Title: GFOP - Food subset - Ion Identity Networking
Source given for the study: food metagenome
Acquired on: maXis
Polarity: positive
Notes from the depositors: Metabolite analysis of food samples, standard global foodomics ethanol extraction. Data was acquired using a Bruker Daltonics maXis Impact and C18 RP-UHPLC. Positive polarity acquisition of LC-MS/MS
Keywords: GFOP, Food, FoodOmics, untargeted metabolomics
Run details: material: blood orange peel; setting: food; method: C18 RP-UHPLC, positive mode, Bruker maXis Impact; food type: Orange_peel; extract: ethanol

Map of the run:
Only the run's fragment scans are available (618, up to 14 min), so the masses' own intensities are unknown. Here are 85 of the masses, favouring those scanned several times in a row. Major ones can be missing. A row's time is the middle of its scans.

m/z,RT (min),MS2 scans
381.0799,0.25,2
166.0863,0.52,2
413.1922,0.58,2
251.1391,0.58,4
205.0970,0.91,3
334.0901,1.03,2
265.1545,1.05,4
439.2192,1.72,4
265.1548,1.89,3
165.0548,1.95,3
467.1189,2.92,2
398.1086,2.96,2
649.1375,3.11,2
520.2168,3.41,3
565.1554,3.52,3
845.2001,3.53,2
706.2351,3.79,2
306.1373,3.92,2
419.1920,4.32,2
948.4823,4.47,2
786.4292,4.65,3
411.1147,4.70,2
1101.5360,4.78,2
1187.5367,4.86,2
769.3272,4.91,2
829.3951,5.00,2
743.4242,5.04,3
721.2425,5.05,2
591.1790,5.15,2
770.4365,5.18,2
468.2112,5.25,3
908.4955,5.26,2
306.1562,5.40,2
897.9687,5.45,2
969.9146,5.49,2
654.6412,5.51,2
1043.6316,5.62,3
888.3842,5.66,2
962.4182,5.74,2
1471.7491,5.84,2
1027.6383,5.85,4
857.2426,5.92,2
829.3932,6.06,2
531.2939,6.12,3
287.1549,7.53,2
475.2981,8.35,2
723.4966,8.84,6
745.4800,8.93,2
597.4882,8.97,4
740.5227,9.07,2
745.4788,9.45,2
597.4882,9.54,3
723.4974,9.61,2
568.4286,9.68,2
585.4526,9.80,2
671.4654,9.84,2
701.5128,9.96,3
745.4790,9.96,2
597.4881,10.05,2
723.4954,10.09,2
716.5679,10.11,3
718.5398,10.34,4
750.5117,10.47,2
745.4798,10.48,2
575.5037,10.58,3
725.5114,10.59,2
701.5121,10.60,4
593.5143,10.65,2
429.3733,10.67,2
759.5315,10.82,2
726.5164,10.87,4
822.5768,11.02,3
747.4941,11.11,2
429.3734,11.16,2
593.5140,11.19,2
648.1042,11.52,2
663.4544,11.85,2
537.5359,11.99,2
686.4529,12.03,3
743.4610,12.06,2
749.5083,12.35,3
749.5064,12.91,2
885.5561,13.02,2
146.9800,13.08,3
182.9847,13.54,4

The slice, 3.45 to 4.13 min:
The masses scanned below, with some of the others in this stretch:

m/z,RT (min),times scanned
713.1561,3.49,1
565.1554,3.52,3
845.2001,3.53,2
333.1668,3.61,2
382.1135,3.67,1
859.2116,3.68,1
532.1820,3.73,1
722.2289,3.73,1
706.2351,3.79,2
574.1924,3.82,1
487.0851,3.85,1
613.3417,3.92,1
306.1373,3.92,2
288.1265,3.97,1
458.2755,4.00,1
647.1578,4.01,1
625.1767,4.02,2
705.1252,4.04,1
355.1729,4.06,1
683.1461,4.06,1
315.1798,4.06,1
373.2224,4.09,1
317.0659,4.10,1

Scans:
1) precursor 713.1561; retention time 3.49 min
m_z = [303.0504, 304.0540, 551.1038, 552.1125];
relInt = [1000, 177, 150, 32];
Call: [M+H]+ of C30H32O20; a weak lead is O=C(O)CC(=O)OCC1OC(Oc2c(-c3ccc(OC4OC(CO)C(O)C(O)C4O)c(O)c3)oc3cc(O)cc(O)c3c2=O)C(O)C(O)C1O or something close to it. Likely class: Flavonoids.
Assigned peaks: 303.0504 C15H11O7+ | 551.1038 C24H23O15+
Chance of each structure for C30H32O20 [M+H]+: O=C(O)CC(=O)OCC1OC(Oc2c(-c3ccc(OC4OC(CO)C(O)C(O)C4O)c(O)c3)oc3cc(O)cc(O)c3c2=O)C(O)C(O)C1O (0.12) | none of these (0.88)

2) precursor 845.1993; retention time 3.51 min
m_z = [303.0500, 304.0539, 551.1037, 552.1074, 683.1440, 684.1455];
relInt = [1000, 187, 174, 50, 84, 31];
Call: C35H41O24+; most likely C35H40O24 as [M+H]+. No structure assigned. Likely class: Flavonoids.
Assigned peaks: 303.0500 C15H11O7+ | 551.1037 C24H23O15+ | 683.1440 C29H31O19+

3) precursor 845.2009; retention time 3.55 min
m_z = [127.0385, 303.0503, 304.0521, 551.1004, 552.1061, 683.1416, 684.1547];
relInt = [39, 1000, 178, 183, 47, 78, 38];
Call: C35H41O24+; most likely C35H40O24 as [M+H]+. No structure assigned. Likely class: Flavonoids.
Assigned peaks: 303.0503 C15H11O7+ | 551.1004 C24H23O15+

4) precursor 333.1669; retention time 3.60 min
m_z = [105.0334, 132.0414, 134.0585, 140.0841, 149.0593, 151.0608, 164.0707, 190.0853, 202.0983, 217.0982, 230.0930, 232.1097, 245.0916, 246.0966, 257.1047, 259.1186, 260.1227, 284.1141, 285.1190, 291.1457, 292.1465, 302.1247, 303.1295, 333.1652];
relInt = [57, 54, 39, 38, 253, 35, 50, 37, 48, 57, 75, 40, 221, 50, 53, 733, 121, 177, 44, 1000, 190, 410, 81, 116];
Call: C15H21N6O3+; most likely C15H20N6O3 as [M+H]+. No structure assigned.
Assigned peaks: 105.0334 C7H5O+ | 132.0414 C3H6N3O3+ | 149.0593 C9H9O2+ | 164.0707 C9H10NO2+ | 202.0983 C11H12N3O+ | 217.0982 C12H13N2O2+ | 230.0930 C12H12N3O2+ | 245.0916 C13H13N2O3+ | 259.1186 C13H15N4O2+ | 284.1141 C14H14N5O2+ | 291.1457 C14H19N4O3+ | 302.1247 C14H16N5O3+ | 333.1652 C15H21N6O3+ precursor

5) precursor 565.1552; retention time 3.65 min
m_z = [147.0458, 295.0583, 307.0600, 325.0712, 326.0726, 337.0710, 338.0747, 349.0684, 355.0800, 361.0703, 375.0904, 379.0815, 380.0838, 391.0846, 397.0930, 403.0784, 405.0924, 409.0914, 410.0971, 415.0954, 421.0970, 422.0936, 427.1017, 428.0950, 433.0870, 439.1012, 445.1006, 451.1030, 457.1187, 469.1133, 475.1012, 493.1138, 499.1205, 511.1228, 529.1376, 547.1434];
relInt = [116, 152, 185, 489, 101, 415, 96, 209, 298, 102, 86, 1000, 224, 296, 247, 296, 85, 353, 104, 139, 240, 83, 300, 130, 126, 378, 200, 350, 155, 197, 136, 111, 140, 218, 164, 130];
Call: The ion is C26H29O14+.
Assigned peaks: 307.0600 C18H11O5+ | 325.0712 C18H13O6+ | 337.0710 C19H13O6+ | 355.0800 C19H15O7+ | 375.0904 C15H19O11+ | 397.0930 C21H17O8+ | 421.0970 C16H21O13+ | 427.1017 C22H19O9+ | 428.0950 C18H20O12+• | 439.1012 C23H19O9+ | 445.1006 C18H21O13+ | 451.1030 C24H19O9+ | 469.1133 C24H21O10+ | 475.1012 C26H19O9+ | 493.1138 C26H21O10+ | 511.1228 C26H23O11+ | 529.1376 C26H25O12+ | 547.1434 C26H27O13+

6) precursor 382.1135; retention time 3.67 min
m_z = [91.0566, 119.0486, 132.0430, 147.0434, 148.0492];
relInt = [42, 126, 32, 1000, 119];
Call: Best ion formula, uncertain: C17H20NO9+.
Assigned peaks: 119.0486 C8H7O+ | 147.0434 C9H7O2+

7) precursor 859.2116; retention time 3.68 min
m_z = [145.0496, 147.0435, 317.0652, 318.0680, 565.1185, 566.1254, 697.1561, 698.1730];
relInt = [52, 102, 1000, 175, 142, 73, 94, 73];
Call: C36H43O24+; most likely C36H42O24 as [M+H]+. No structure assigned.
Assigned peaks: 145.0496 C6H9O4+ | 147.0435 C9H7O2+ | 317.0652 C16H13O7+ | 565.1185 C25H25O15+

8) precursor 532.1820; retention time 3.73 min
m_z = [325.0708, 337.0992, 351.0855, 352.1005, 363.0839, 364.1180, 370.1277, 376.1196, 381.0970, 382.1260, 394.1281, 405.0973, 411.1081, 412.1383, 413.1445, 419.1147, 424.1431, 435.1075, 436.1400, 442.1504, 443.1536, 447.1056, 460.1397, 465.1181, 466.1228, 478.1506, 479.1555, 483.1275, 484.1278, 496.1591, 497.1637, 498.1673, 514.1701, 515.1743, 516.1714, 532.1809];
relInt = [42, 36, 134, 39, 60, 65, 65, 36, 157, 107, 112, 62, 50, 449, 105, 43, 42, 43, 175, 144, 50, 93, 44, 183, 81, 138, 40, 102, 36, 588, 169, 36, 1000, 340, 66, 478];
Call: C26H30NO11+; most likely C26H29NO11 as [M+H]+. No structure assigned.
Assigned peaks: 325.0708 C18H13O6+ | 351.0855 C20H15O6+ | 364.1180 C21H18NO5+ | 370.1277 C20H20NO6+ | 381.0970 C21H17O7+ | 382.1260 C18H22O9+• | 394.1281 C22H20NO6+ | 405.0973 C23H17O7+ | 411.1081 C22H19O8+ | 412.1383 C22H22NO7+ | 419.1147 C24H19O7+ | 435.1075 C24H19O8+ | 436.1400 C24H22NO7+ | 442.1504 C23H24NO8+ | 447.1056 C25H19O8+ | 460.1397 C26H22NO7+ | 465.1181 C25H21O9+ | 478.1506 C26H24NO8+ | 483.1275 C25H23O10+ | 496.1591 C26H26NO9+ | 514.1701 C26H28NO10+ | 532.1809 C26H30NO11+ precursor

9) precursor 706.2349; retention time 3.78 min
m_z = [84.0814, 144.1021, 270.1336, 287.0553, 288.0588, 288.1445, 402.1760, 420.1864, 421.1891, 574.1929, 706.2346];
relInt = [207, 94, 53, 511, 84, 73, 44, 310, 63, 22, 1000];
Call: C33H40NO16+; most likely C33H39NO16 as [M+H]+. No structure assigned. Likely class: Flavonoids.
Assigned peaks: 84.0814 C5H10N+ | 144.1021 C7H14NO2+ | 270.1336 C13H20NO5+ | 287.0553 C15H11O6+ | 288.1445 C13H22NO6+ | 402.1760 C18H28NO9+ | 420.1864 C18H30NO10+ | 574.1929 C28H32NO12+ | 706.2346 C33H40NO16+ precursor

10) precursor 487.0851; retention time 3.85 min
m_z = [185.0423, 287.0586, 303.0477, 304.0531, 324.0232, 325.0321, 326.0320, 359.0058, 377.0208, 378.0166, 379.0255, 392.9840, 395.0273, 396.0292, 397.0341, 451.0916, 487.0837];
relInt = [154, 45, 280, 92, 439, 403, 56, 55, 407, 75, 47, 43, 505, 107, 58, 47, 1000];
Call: The ion is C21H20NaO12+.
Assigned peaks: 185.0423 C6H10NaO5+ | 303.0477 C13H12NaO7+ | 324.0232 C15H9NaO7+• | 325.0321 C15H10NaO7+ | 487.0837 C21H20NaO12+ precursor

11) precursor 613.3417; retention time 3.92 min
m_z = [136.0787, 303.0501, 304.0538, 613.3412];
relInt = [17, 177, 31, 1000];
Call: Best ion formula, uncertain: C26H54NaO14+. This ion alone may not settle the call.

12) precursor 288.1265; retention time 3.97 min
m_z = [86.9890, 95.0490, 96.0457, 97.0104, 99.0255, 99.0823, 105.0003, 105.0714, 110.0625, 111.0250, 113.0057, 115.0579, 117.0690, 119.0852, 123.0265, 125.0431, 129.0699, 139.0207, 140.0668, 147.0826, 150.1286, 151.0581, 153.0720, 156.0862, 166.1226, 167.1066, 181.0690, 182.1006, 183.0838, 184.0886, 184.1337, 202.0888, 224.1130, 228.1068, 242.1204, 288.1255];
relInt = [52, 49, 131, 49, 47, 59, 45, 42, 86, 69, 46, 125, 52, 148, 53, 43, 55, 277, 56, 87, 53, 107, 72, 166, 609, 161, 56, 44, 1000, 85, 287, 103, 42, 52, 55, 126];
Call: The ion is C13H22NO4S+. Likely class: Carboxylic acids and derivatives.
Assigned peaks: 86.9890 C3H3OS+ | 95.0490 C6H7O+ | 97.0104 C5H5S+ | 99.0255 C5H7S+ | 105.0003 C3H5O2S+ | 113.0057 C5H5OS+ | 115.0579 C6H11S+ | 117.0690 C9H9+ | 119.0852 C9H11+ | 123.0265 C7H7S+ | 129.0699 C10H9+ | 139.0207 C7H7OS+ | 150.1286 C10H16N+ | 151.0581 C9H11S+ | 166.1226 C10H16NO+ | 167.1066 C10H15O2+ | 181.0690 C10H13OS+ | 182.1006 C10H16NS+ | 183.0838 C10H15OS+ | 184.1337 C10H18NO2+ | 202.0888 C9H16NO2S+ | 228.1068 C11H18NO2S+ | 242.1204 C12H20NO2S+ | 288.1255 C13H22NO4S+ precursor

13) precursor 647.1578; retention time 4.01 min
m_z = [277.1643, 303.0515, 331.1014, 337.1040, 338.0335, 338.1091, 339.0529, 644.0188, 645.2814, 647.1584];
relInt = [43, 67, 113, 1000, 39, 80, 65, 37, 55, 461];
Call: [M+Na]+ of C28H32O16; a weak lead is COc1c(-c2ccc(O)c(O)c2)oc2cc(OC3OC(COC4OC(C)C(O)C(O)C4O)C(O)C(O)C3O)cc(O)c2c1=O or something close to it. A better scan would help confirm this.
Assigned peaks: 277.1643 C13H25O6+ | 303.0515 C15H11O7+ | 337.1040 C18H18NaO5+ | 339.0529 C9H16NaO12+ | 647.1584 C28H32NaO16+ precursor

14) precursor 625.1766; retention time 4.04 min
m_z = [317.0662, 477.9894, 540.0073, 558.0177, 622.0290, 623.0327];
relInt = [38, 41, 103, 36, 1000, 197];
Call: Elutes with scan 13, and the two masses fit one molecule, C28H32O16, as [M+Na]+ there and [M+H]+ here. That would make the ion C28H33O16+.

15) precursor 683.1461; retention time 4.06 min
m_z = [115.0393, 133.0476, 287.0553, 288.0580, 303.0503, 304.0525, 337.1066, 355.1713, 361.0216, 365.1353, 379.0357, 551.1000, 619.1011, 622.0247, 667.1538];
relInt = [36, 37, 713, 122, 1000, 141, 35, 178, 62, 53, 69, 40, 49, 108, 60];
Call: C29H31O19+; most likely C29H30O19 as [M+H]+. No structure assigned. Likely class: Flavonoids.
Assigned peaks: 287.0553 C15H11O6+ | 303.0503 C15H11O7+

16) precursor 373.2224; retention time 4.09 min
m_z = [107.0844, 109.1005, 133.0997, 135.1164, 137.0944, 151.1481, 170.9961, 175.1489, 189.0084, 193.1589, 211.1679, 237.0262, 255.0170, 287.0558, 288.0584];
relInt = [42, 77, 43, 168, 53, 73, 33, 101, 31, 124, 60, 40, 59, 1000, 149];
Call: The ion is C19H33O7+. A better scan would help confirm this. Much of the strong signal is not assigned to this ion.

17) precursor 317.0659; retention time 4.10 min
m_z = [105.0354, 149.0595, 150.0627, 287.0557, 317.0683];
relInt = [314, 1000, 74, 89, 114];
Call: Best ion formula, uncertain: C16H13O7+.
Assigned peaks: 149.0595 C9H9O2+ | 287.0557 C15H11O6+ | 317.0683 C16H13O7+ precursor

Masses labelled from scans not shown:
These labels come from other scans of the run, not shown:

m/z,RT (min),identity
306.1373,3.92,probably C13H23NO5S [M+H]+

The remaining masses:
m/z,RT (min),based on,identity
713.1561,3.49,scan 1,"tentatively O=C(O)CC(=O)OCC1OC(Oc2c(-c3ccc(OC4OC(CO)C(O)C(O)C4O)c(O)c3)oc3cc(O)cc(O)c3c2=O)C(O)C(O)C1O or an isomer, C30H32O20 [M+H]+"
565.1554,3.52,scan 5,C26H29O14+
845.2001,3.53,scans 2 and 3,probably C35H40O24 [M+H]+
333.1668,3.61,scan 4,probably C15H20N6O3 [M+H]+
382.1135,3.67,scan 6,tentatively C17H20NO9+
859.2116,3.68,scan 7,probably C36H42O24 [M+H]+
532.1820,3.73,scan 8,probably C26H29NO11 [M+H]+
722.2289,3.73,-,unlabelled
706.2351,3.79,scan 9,probably C33H39NO16 [M+H]+
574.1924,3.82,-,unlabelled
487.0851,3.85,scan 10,C21H20NaO12+
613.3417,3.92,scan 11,tentatively C26H54NaO14+
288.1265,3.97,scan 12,C13H22NO4S+
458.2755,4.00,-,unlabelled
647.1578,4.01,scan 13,"tentatively COc1c(-c2ccc(O)c(O)c2)oc2cc(OC3OC(COC4OC(C)C(O)C(O)C4O)C(O)C(O)C3O)cc(O)c2c1=O or an isomer, C28H32O16 [M+Na]+"
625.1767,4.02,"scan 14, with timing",probably [M+H]+ of the molecule that gives 647.1578 (C28H32O16)
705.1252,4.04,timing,probably [M+Na]+ of the molecule that gives 683.1461 (C29H30O19)
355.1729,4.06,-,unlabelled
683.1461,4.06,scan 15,probably C29H30O19 [M+H]+
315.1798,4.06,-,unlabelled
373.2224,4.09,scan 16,probably C19H33O7+ (the spectrum may be mixed)
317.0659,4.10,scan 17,tentatively C16H13O7+

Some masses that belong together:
- At 4.01 min, 2 masses probably come from one molecule, tentatively COc1c(-c2ccc(O)c(O)c2)oc2cc(OC3OC(COC4OC(C)C(O)C(O)C4O)C(O)C(O)C3O)cc(O)c2c1=O or an isomer (C28H32O16): 647.1578 [M+Na]+ and 625.1767 [M+H]+.
- At 4.06 min, 2 masses probably come from one molecule, C29H30O19: 683.1461 [M+H]+ and 705.1252 [M+Na]+.